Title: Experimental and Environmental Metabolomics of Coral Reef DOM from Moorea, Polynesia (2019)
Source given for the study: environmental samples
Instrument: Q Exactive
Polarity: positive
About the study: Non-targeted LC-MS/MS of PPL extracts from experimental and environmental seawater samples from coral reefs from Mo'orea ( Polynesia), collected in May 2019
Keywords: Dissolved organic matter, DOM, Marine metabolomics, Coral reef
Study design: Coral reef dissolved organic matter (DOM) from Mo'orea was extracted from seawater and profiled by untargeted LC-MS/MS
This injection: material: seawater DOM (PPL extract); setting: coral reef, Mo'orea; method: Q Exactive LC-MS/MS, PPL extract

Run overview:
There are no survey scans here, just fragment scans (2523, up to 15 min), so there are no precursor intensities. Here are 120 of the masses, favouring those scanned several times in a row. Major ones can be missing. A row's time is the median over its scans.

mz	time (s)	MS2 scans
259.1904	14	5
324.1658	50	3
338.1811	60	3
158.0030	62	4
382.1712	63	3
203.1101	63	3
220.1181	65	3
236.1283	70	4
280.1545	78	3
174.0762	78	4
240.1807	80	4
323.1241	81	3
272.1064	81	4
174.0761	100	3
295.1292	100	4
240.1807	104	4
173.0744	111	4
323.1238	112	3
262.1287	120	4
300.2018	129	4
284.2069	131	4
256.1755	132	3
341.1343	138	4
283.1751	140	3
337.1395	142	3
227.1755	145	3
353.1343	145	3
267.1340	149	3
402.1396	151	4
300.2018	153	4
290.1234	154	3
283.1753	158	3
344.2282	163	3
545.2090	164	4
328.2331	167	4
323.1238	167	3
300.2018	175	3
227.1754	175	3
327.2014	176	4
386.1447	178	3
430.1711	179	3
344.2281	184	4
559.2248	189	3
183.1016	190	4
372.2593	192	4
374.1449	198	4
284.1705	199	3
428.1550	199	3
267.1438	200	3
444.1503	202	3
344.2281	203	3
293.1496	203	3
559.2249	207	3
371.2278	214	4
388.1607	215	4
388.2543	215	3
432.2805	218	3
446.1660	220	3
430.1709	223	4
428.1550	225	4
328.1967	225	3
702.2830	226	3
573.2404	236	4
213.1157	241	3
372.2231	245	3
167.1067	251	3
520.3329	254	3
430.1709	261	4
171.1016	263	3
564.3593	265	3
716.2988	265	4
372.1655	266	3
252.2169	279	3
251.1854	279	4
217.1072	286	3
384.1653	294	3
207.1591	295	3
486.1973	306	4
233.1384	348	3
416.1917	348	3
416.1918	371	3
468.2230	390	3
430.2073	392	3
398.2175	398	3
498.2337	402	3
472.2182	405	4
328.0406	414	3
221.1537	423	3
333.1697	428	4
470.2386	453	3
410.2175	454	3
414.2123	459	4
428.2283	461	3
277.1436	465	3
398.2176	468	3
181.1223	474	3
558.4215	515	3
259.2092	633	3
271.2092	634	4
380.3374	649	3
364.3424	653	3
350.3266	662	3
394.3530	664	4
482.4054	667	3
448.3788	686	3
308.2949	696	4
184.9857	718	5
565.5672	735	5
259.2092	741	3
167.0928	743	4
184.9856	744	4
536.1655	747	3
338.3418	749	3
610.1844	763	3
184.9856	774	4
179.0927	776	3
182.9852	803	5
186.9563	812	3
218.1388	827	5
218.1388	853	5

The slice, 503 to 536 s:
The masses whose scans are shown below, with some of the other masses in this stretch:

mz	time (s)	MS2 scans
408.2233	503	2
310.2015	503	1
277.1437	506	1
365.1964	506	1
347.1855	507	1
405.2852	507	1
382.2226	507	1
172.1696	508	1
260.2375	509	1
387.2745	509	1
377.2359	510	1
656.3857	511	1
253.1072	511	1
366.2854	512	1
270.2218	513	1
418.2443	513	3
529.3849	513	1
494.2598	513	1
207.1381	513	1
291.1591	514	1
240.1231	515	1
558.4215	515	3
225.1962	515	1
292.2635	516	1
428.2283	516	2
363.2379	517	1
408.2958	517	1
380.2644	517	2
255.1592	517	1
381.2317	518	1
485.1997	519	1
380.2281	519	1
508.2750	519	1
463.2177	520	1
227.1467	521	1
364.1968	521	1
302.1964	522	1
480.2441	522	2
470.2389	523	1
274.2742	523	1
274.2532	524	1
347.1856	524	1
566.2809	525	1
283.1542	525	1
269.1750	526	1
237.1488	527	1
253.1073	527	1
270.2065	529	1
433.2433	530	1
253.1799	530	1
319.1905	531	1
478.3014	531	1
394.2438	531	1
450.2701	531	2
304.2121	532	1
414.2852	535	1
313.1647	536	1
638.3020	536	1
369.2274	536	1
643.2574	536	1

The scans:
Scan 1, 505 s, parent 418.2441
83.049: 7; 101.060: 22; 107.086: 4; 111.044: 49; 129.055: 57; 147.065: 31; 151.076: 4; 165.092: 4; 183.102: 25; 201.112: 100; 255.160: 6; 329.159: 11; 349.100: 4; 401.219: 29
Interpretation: The ion is C20H36NO8+. Estimated probability 1.00.
Fragment ions:
- 83.049: C5H7O+
- 101.060: C5H9O2+
- 107.086: C8H11+
- 111.044: C6H7O2+
- 129.055: C6H9O3+
- 147.065: C6H11O4+
- 151.076: C9H11O2+
- 165.092: C10H13O2+
- 183.102: C10H15O3+
- 201.112: C10H17O4+
- 255.160: C14H23O4+
- 329.159: C16H25O7+ (C4H11NO lost)

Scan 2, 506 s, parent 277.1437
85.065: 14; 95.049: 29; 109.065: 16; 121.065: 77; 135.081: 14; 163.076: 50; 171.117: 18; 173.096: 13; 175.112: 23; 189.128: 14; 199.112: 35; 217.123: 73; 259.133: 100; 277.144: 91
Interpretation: The ion is C16H21O4+. Estimated probability 1.00.
Fragment ions:
- 85.065: C5H9O+
- 95.049: C6H7O+
- 109.065: C7H9O+
- 121.065: C8H9O+
- 135.081: C9H11O+
- 163.076: C10H11O2+
- 171.117: C13H15+
- 173.096: C12H13O+
- 175.112: C12H15O+
- 189.128: C13H17O+ (C3H4O3 lost)
- 199.112: C14H15O+ (C2H6O3 lost)
- 217.123: C14H17O2+ (C2H4O2 lost)
- 259.133: C16H19O3+ (H2O lost)
- 277.144: C16H21O4+ (precursor)

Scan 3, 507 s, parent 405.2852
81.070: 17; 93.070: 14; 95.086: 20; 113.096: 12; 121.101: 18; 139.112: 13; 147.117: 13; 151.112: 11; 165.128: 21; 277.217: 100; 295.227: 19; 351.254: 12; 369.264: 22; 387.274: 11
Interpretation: A weak lead: MG 18:1;O3, C21H40O7, [M+H]+. Estimated probability 0.54.
Fragment ions:
- 81.070: C6H9+
- 93.070: C7H9+
- 95.086: C7H11+
- 113.096: C7H13O+
- 121.101: C9H13+
- 139.112: C9H15O+
- 147.117: C11H15+
- 151.112: C10H15O+
- 165.128: C11H17O+
- 277.217: C18H29O2+
- 295.227: C18H31O3+
- 351.254: C21H35O4+ (3 H2O lost)
- 369.264: C21H37O5+ (2 H2O lost)
- 387.274: C21H39O6+ (H2O lost)

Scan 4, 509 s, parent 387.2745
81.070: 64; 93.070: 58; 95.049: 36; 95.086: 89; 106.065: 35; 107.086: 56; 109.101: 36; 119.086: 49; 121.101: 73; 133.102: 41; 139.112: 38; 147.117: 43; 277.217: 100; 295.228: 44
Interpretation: Comes out with scan 3, and the two masses fit one molecule, C21H40O7, as [M+H]+ there and [M+H-H2O]+ here. That would make the ion C21H39O6+.
Fragment ions:
- 81.070: C6H9+
- 93.070: C7H9+
- 95.049: C6H7O+
- 95.086: C7H11+
- 107.086: C8H11+
- 109.101: C8H13+
- 119.086: C9H11+
- 121.101: C9H13+
- 133.102: C10H13+
- 139.112: C9H15O+
- 147.117: C11H15+
- 277.217: C18H29O2+
- 295.228: C18H31O3+ (C3H8O3 lost)

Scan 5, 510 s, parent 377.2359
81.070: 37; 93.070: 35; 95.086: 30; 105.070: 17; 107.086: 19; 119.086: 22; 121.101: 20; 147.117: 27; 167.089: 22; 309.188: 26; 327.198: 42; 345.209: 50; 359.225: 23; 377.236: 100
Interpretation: Precursor loses H2O to 359.225, CH4O to 345.209. Formula candidates: C19H37O5S+, score 0.69. The first would be C19H36O5S as [M+H]+. Assuming C19H37O5S+: fragment formulas: 359.225 C19H35O4S+, 345.209 C18H33O4S+, 327.198 C18H31O3S+, 309.188 C18H29O2S+, 167.089 C10H15S+, 147.117 C11H15+, 121.101 C9H13+, 119.086 C9H11+, 107.086 C8H11+, 105.070 C8H9+, 95.086 C7H11+, 93.070 C7H9+, 81.070 C6H9+.

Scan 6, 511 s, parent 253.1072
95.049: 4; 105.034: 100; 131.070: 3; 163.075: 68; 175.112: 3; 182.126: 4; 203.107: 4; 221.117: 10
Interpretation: C13H17O5+; most likely C13H16O5 as [M+H]+. No structure assigned. Estimated probability 0.97. Class: Benzene and substituted derivatives.
Fragment ions:
- 105.034: C7H5O+
- 163.075: C10H11O2+ (C3H6O3 lost)

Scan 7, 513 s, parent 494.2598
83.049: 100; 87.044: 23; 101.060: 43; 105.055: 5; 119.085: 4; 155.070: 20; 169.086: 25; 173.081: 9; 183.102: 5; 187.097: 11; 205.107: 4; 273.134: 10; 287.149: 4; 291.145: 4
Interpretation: C22H40NO11+; most likely C22H36O11 as [M+NH4]+. No structure assigned. Estimated probability 0.98. Class: Carboxylic acids and derivatives.
Fragment ions:
- 83.049: C5H7O+
- 87.044: C4H7O2+
- 101.060: C5H9O2+
- 105.055: C4H9O3+
- 155.070: C8H11O3+
- 169.086: C9H13O3+
- 173.081: C8H13O4+
- 183.102: C10H15O3+
- 187.097: C9H15O4+
- 273.134: C13H21O6+
- 287.149: C14H23O6+
- 291.145: C13H23O7+

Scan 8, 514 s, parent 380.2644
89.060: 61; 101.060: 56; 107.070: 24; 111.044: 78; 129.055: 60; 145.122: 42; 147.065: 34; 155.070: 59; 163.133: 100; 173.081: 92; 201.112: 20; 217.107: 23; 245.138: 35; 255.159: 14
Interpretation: C18H38NO7+; most likely C18H34O7 as [M+NH4]+. No structure assigned. Estimated probability 1.00.
Fragment ions:
- 89.060: C4H9O2+
- 101.060: C5H9O2+
- 107.070: C4H11O3+
- 111.044: C6H7O2+
- 129.055: C6H9O3+
- 145.122: C8H17O2+
- 147.065: C6H11O4+
- 155.070: C8H11O3+
- 163.133: C8H19O3+
- 173.081: C8H13O4+
- 201.112: C10H17O4+

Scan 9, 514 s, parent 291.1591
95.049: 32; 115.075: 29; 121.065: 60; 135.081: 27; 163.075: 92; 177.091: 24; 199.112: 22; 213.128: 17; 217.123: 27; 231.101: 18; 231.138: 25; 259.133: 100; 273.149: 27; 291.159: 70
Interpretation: The ion is C17H23O4+. Estimated probability 1.00.
Fragment ions:
- 95.049: C6H7O+
- 115.075: C6H11O2+
- 121.065: C8H9O+
- 135.081: C9H11O+
- 163.075: C10H11O2+
- 177.091: C11H13O2+
- 199.112: C14H15O+ (C3H8O3 lost)
- 213.128: C15H17O+ (C2H6O3 lost)
- 217.123: C14H17O2+ (C3H6O2 lost)
- 231.101: C14H15O3+ (C3H8O lost)
- 231.138: C15H19O2+ (C2H4O2 lost)
- 259.133: C16H19O3+ (CH4O lost)
- 273.149: C17H21O3+ (H2O lost)
- 291.159: C17H23O4+ (precursor)

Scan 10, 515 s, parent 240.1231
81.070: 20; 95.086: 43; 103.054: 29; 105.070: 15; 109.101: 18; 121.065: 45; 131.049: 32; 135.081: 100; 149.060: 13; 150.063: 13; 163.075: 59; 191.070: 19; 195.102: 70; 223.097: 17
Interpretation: The ion is C12H18NO4+. Estimated probability 1.00.
Fragment ions:
- 81.070: C6H9+
- 95.086: C7H11+
- 103.054: C8H7+
- 105.070: C8H9+
- 109.101: C8H13+
- 121.065: C8H9O+
- 131.049: C9H7O+
- 135.081: C9H11O+
- 149.060: C9H9O2+ (C3H9NO2 lost)
- 163.075: C10H11O2+ (C2H7NO2 lost)
- 191.070: C11H11O3+
- 195.102: C11H15O3+ (CH3NO lost)
- 223.097: C12H15O4+ (NH3 lost)

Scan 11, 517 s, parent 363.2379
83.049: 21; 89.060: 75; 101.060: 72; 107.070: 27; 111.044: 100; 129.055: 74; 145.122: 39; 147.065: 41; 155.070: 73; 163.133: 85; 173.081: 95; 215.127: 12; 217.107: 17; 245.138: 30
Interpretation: Elutes with scan 8, and the two masses fit one molecule, C18H34O7, as [M+NH4]+ there and [M+H]+ here. The ion is then C18H35O7+.
Fragment ions:
- 83.049: C5H7O+
- 89.060: C4H9O2+
- 101.060: C5H9O2+
- 107.070: C4H11O3+
- 111.044: C6H7O2+
- 129.055: C6H9O3+
- 145.122: C8H17O2+
- 147.065: C6H11O4+
- 155.070: C8H11O3+
- 163.133: C8H19O3+
- 173.081: C8H13O4+
- 215.127: C11H19O4+
- 217.107: C10H17O5+
- 245.138: C12H21O5+

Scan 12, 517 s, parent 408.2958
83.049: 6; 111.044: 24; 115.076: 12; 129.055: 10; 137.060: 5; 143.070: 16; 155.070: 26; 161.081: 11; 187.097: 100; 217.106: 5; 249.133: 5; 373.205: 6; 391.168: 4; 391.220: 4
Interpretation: C20H42NO7+; most likely C20H38O7 as [M+NH4]+. No structure assigned. Estimated probability 0.92.
Fragment ions:
- 83.049: C5H7O+
- 111.044: C6H7O2+
- 115.076: C6H11O2+
- 129.055: C6H9O3+
- 137.060: C8H9O2+
- 143.070: C7H11O3+
- 155.070: C8H11O3+
- 161.081: C7H13O4+
- 187.097: C9H15O4+
- 249.133: C11H21O6+

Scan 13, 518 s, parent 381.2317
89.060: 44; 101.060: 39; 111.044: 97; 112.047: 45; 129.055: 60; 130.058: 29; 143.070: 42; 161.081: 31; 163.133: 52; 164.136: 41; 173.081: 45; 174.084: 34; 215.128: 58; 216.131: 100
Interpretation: Best ion formula, uncertain: C17H34NO8+. What was isolated is the M+1 isotope of that ion. Estimated probability 0.82.

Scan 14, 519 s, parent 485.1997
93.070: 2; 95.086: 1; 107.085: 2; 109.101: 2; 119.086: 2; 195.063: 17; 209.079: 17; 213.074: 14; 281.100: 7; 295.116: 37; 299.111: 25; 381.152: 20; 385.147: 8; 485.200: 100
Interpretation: C21H34NaO11+; most likely C21H34O11 as [M+Na]+. No structure assigned. Estimated probability 0.98. Class: Carboxylic acids and derivatives.
Structure candidates for C21H34O11 [M+Na]+, most likely first:
- COC(=O)CC(C)OC(=O)CC(C)OC(=O)CC(C)OC(=O)CC(C)OC(=O)CC(C)O (in silico) (23%)
- something else (77%)
Fragment ions:
- 93.070: C7H9+
- 107.085: C8H11+
- 109.101: C8H13+
- 119.086: C9H11+
- 195.063: C8H12NaO4+
- 209.079: C9H14NaO4+
- 213.074: C8H14NaO5+
- 281.100: C12H18NaO6+
- 295.116: C13H20NaO6+
- 299.111: C12H20NaO7+
- 381.152: C17H26NaO8+
- 385.147: C16H26NaO9+
- 485.200: C21H34NaO11+ (precursor)

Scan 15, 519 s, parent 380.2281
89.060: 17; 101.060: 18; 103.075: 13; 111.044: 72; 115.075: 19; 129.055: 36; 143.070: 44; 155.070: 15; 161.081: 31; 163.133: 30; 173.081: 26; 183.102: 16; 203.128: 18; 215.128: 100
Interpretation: Best ion formula, uncertain: C17H34NO8+. Estimated probability 0.87.
Fragment ions:
- 89.060: C4H9O2+
- 101.060: C5H9O2+
- 103.075: C5H11O2+
- 111.044: C6H7O2+
- 115.075: C6H11O2+
- 129.055: C6H9O3+
- 143.070: C7H11O3+
- 155.070: C8H11O3+
- 161.081: C7H13O4+
- 163.133: C8H19O3+
- 173.081: C8H13O4+
- 183.102: C10H15O3+
- 203.128: C10H19O4+
- 215.128: C11H19O4+

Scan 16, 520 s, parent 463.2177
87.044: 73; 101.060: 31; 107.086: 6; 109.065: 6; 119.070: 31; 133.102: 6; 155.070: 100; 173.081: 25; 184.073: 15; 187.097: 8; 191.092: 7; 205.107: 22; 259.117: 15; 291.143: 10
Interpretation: Comes out with scan 14, and together they fit one molecule, C21H34O11, as [M+Na]+ there and [M+H]+ here. So this ion is probably C21H35O11+.
Fragment ions:
- 87.044: C4H7O2+
- 101.060: C5H9O2+
- 107.086: C8H11+
- 109.065: C7H9O+
- 119.070: C5H11O3+
- 133.102: C10H13+
- 155.070: C8H11O3+
- 173.081: C8H13O4+
- 187.097: C9H15O4+
- 191.092: C8H15O5+
- 205.107: C9H17O5+
- 259.117: C12H19O6+
- 291.143: C13H23O7+

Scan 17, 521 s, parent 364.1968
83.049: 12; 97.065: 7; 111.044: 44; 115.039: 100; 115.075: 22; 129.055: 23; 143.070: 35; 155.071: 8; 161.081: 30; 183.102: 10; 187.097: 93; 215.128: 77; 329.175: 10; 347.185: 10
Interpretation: C16H30NO8+; most likely C16H26O8 as [M+NH4]+. No structure assigned. Estimated probability 0.99.
Fragment ions:
- 83.049: C5H7O+
- 97.065: C6H9O+
- 111.044: C6H7O2+
- 115.039: C5H7O3+
- 115.075: C6H11O2+
- 129.055: C6H9O3+
- 143.070: C7H11O3+
- 155.071: C8H11O3+
- 161.081: C7H13O4+
- 183.102: C10H15O3+
- 187.097: C9H15O4+
- 215.128: C11H19O4+

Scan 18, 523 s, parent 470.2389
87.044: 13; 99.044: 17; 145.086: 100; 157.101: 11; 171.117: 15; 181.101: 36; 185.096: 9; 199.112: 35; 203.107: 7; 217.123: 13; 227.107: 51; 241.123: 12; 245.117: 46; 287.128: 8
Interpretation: The ion is C23H36NO9+. Estimated probability 1.00. Class: Prenol lipids.
Fragment ions:
- 87.044: C4H7O2+
- 99.044: C5H7O2+
- 145.086: C7H13O3+
- 157.101: C12H13+
- 171.117: C13H15+
- 181.101: C14H13+
- 185.096: C13H13O+
- 199.112: C14H15O+
- 203.107: C13H15O2+
- 217.123: C14H17O2+
- 227.107: C15H15O2+
- 241.123: C16H17O2+
- 245.117: C15H17O3+

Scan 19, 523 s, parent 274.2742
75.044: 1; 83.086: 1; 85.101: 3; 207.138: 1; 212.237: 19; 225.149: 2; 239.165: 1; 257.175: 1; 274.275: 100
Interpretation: The ion is C16H36NO2+. Estimated probability 0.97.
Fragment ions:
- 75.044: C3H7O2+
- 83.086: C6H11+
- 85.101: C6H13+
- 212.237: C14H30N+ (C2H6O2 lost)
- 274.275: C16H36NO2+ (precursor)

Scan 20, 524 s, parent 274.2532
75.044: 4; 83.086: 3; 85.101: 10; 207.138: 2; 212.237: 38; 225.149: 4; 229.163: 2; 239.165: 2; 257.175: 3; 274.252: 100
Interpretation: The ion is C19H32N+.

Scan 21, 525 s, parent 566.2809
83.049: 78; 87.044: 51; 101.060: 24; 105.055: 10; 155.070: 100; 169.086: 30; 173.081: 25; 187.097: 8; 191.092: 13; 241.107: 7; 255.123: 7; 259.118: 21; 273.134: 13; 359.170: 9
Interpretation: C25H44NO13+; most likely C25H40O13 as [M+NH4]+. No structure assigned. Estimated probability 1.00. Class: Carboxylic acids and derivatives.
Fragment ions:
- 83.049: C5H7O+
- 87.044: C4H7O2+
- 101.060: C5H9O2+
- 105.055: C4H9O3+
- 155.070: C8H11O3+
- 169.086: C9H13O3+
- 173.081: C8H13O4+
- 187.097: C9H15O4+
- 191.092: C8H15O5+
- 241.107: C12H17O5+
- 255.123: C13H19O5+
- 259.118: C12H19O6+
- 273.134: C13H21O6+
- 359.170: C17H27O8+

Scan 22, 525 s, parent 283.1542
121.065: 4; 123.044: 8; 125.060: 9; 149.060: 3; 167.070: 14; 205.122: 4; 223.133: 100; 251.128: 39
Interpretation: The ion is C15H23O5+. Estimated probability 1.00.
Fragment ions:
- 123.044: C7H7O2+
- 125.060: C7H9O2+
- 167.070: C9H11O3+
- 223.133: C13H19O3+ (C2H4O2 lost)
- 251.128: C14H19O4+ (CH4O lost)

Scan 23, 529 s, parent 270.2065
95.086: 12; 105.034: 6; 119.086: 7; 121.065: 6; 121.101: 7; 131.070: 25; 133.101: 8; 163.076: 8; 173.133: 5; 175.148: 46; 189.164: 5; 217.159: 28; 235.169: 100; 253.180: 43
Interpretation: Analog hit: Oxandrolone | CC12COC(=O)CC1CCC1C2CCC2(C)C1CCC2(C)O | [M+NH4]+ | delta -54.0470 | -C4H6. Likely C15H24O3, observed as [M+NH4]+. The formula is firmer than the structure.
Fragment ions:
- 95.086: C7H11+
- 119.086: C9H11+
- 121.101: C9H13+
- 133.101: C10H13+
- 175.148: C13H19+
- 217.159: C15H21O+ (2 H2O + NH3 lost)
- 235.169: C15H23O2+ (H2O + NH3 lost)
- 253.180: C15H25O3+ (NH3 lost)

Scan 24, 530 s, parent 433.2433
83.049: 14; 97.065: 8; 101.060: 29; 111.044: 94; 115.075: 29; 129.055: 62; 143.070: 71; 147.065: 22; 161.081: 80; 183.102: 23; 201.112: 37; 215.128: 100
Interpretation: C21H37O9+; most likely C21H36O9 as [M+H]+. No structure assigned. Estimated probability 0.75.
Fragment ions:
- 83.049: C5H7O+
- 97.065: C6H9O+
- 101.060: C5H9O2+
- 111.044: C6H7O2+
- 115.075: C6H11O2+
- 129.055: C6H9O3+
- 143.070: C7H11O3+
- 147.065: C6H11O4+
- 161.081: C7H13O4+
- 183.102: C10H15O3+
- 201.112: C10H17O4+
- 215.128: C11H19O4+

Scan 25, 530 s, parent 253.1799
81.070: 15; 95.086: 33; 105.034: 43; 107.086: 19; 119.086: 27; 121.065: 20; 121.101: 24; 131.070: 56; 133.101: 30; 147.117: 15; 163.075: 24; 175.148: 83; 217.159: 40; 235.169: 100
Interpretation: Comes out with scan 23, and together they fit one molecule, C15H24O3, as [M+NH4]+ there and [M+H]+ here. The ion is then C15H25O3+.
Fragment ions:
- 81.070: C6H9+
- 95.086: C7H11+
- 105.034: C7H5O+
- 107.086: C8H11+
- 119.086: C9H11+
- 121.065: C8H9O+
- 121.101: C9H13+
- 131.070: C6H11O3+
- 133.101: C10H13+
- 147.117: C11H15+
- 175.148: C13H19+ (C2H6O3 lost)
- 217.159: C15H21O+ (2 H2O lost)
- 235.169: C15H23O2+ (H2O lost)

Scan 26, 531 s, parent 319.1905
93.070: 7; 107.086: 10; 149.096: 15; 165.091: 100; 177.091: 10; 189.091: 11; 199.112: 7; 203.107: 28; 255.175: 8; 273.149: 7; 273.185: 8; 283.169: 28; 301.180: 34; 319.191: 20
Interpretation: C19H27O4+; most likely C19H26O4 as [M+H]+. No structure assigned. Estimated probability 0.83.
Structure candidates for C19H26O4 [M+H]+, most likely first:
- Cc1c(C)c2c(c(C)c1O)C=CC(C)(CCCC(C)C(=O)O)O2 (in silico) (12%)
- something else (88%)
Fragment ions:
- 93.070: C7H9+
- 107.086: C8H11+
- 149.096: C10H13O+
- 165.091: C10H13O2+
- 177.091: C11H13O2+
- 189.091: C12H13O2+
- 199.112: C14H15O+
- 203.107: C13H15O2+
- 255.175: C18H23O+ (CH2O2 + H2O lost)
- 273.149: C17H21O3+ (C2H6O lost)
- 273.185: C18H25O2+ (CH2O2 lost)
- 283.169: C19H23O2+ (2 H2O lost)
- 301.180: C19H25O3+ (H2O lost)
- 319.191: C19H27O4+ (precursor)

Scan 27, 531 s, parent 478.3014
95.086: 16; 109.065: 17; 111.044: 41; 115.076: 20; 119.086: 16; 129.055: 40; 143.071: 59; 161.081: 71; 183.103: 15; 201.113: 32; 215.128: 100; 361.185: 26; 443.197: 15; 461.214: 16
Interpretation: C23H44NO9+; most likely C23H40O9 as [M+NH4]+. No structure assigned. Estimated probability 0.97.
Fragment ions:
- 95.086: C7H11+
- 109.065: C7H9O+
- 111.044: C6H7O2+
- 115.076: C6H11O2+
- 119.086: C9H11+
- 129.055: C6H9O3+
- 143.071: C7H11O3+
- 161.081: C7H13O4+
- 183.103: C10H15O3+
- 201.113: C10H17O4+
- 215.128: C11H19O4+
- 361.185: C17H29O8+

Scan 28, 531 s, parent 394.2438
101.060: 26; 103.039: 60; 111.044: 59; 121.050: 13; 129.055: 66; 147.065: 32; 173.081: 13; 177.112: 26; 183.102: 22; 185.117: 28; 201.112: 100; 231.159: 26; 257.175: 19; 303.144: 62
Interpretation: Tentatively CCCCCC(=O)OCCOCCOCCOC(=O)CCCCC(=O)O or a related isomer (C18H32O8, [M+NH4]+). Estimated probability 0.51. Class: Carboxylic acids and derivatives.
Fragment ions:
- 101.060: C5H9O2+
- 103.039: C4H7O3+
- 111.044: C6H7O2+
- 121.050: C4H9O4+
- 129.055: C6H9O3+
- 147.065: C6H11O4+
- 173.081: C8H13O4+
- 177.112: C8H17O4+
- 183.102: C10H15O3+
- 185.117: C10H17O3+
- 201.112: C10H17O4+
- 231.159: C12H23O4+
- 257.175: C14H25O4+

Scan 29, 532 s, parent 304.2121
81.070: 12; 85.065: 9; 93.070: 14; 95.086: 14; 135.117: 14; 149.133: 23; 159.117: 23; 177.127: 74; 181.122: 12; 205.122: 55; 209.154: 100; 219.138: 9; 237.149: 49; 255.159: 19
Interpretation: The ion is C15H30NO5+. Estimated probability 1.00.
Fragment ions:
- 81.070: C6H9+
- 85.065: C5H9O+
- 93.070: C7H9+
- 95.086: C7H11+
- 135.117: C10H15+
- 149.133: C11H17+
- 159.117: C12H15+
- 177.127: C12H17O+
- 205.122: C13H17O2+
- 209.154: C13H21O2+
- 219.138: C14H19O2+
- 237.149: C14H21O3+
- 255.159: C14H23O4+

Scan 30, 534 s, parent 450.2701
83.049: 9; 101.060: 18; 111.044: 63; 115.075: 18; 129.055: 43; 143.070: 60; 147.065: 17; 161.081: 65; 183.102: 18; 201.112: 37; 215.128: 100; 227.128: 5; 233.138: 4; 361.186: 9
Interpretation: Comes out with scan 24, and together they fit one molecule, C21H36O9, as [M+H]+ there and [M+NH4]+ here. That would make the ion C21H40NO9+.
Fragment ions:
- 83.049: C5H7O+
- 101.060: C5H9O2+
- 111.044: C6H7O2+
- 115.075: C6H11O2+
- 129.055: C6H9O3+
- 143.070: C7H11O3+
- 147.065: C6H11O4+
- 161.081: C7H13O4+
- 183.102: C10H15O3+
- 201.112: C10H17O4+
- 215.128: C11H19O4+
- 227.128: C12H19O4+
- 233.138: C11H21O5+
- 361.186: C17H29O8+ (C4H11NO lost)

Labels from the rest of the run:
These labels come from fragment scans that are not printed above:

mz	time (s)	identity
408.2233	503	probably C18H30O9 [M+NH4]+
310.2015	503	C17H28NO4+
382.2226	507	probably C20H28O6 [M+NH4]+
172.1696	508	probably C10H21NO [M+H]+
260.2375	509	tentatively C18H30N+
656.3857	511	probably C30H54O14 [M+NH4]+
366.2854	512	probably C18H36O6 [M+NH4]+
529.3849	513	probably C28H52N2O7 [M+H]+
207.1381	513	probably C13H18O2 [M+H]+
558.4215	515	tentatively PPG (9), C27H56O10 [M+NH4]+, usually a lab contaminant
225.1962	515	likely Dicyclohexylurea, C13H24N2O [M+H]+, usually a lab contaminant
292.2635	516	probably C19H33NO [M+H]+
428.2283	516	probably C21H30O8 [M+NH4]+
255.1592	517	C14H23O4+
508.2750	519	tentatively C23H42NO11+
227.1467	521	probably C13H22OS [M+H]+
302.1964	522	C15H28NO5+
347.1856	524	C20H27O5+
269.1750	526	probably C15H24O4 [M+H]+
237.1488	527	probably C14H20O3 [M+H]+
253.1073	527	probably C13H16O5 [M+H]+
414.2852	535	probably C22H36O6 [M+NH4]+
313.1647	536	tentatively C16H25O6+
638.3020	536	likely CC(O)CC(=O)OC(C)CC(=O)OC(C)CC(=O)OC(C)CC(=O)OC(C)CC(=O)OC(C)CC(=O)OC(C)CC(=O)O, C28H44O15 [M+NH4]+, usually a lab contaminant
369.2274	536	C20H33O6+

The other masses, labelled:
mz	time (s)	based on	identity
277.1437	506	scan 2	C16H21O4+
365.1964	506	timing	probably [M+H]+ of the molecule that gives 382.2226 (C20H28O6)
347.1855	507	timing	probably [M+H-H2O]+ of the molecule that gives 382.2226 (C20H28O6)
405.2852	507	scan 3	tentatively MG 18:1;O3, C21H40O7 [M+H]+
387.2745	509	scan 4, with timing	probably [M+H-H2O]+ of the molecule that gives 405.2852 (tentatively MG 18:1;O3)
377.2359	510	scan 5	unlabelled
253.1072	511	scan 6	probably C13H16O5 [M+H]+
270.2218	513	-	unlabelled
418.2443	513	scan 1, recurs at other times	C20H36NO8+ (perhaps background, or a peak's tail)
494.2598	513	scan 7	probably C22H36O11 [M+NH4]+
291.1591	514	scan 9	C17H23O4+
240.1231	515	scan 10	C12H18NO4+
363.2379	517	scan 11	probably C18H34O7 [M+H]+
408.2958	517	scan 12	probably C20H38O7 [M+NH4]+
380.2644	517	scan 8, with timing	probably [M+NH4]+ of the molecule that gives 363.2379 (C18H34O7)
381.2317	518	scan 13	perhaps an isotope peak of C17H34NO8+
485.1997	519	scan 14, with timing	probably [M+Na]+ of the molecule that gives 463.2177 (C21H34O11)
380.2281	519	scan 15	tentatively C17H34NO8+
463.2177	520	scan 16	probably C21H34O11 [M+H]+
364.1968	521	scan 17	probably C16H26O8 [M+NH4]+
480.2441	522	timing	probably [M+NH4]+ of the molecule that gives 463.2177 (C21H34O11)
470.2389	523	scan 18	C23H36NO9+
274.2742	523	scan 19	C16H36NO2+
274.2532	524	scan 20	probably C19H32N+
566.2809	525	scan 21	probably C25H40O13 [M+NH4]+
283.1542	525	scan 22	C15H23O5+
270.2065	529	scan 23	probably C15H24O3 [M+NH4]+
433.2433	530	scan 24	probably C21H36O9 [M+H]+
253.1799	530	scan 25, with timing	probably [M+H]+ of the molecule that gives 270.2065 (C15H24O3)
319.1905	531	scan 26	probably C19H26O4 [M+H]+
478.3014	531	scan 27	probably C23H40O9 [M+NH4]+
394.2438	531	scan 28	tentatively CCCCCC(=O)OCCOCCOCCOC(=O)CCCCC(=O)O or an isomer, C18H32O8 [M+NH4]+, usually a lab contaminant
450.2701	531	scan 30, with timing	probably [M+NH4]+ of the molecule that gives 433.2433 (C21H36O9)
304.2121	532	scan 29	C15H30NO5+
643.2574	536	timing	probably [M+Na]+ of the molecule that gives 638.3020 (C28H44O15), usually a lab contaminant

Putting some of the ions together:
- At 507 s, 2 masses probably come from one molecule, tentatively MG 18:1;O3 (C21H40O7): 405.2852 [M+H]+ and 387.2745 [M+H-H2O]+.
- At 507 s, 3 masses probably come from one molecule, C20H28O6: 382.2226 [M+NH4]+, 365.1964 [M+H]+ and 347.1855 [M+H-H2O]+.
- At 517 s, 2 masses probably come from one molecule, C18H34O7: 363.2379 [M+H]+ and 380.2644 [M+NH4]+.
- At 520 s, 3 masses probably come from one molecule, C21H34O11: 463.2177 [M+H]+, 485.1997 [M+Na]+ and 480.2441 [M+NH4]+.
- At 529 s, 2 masses probably come from one molecule, C15H24O3: 270.2065 [M+NH4]+ and 253.1799 [M+H]+.
- At 530 s, 2 masses probably come from one molecule, C21H36O9: 433.2433 [M+H]+ and 450.2701 [M+NH4]+.
- At 536 s, 2 masses probably come from one molecule, likely CC(O)CC(=O)OC(C)CC(=O)OC(C)CC(=O)OC(C)CC(=O)OC(C)CC(=O)OC(C)CC(=O)OC(C)CC(=O)O (C28H44O15), usually a lab contaminant: 638.3020 [M+NH4]+ and 643.2574 [M+Na]+.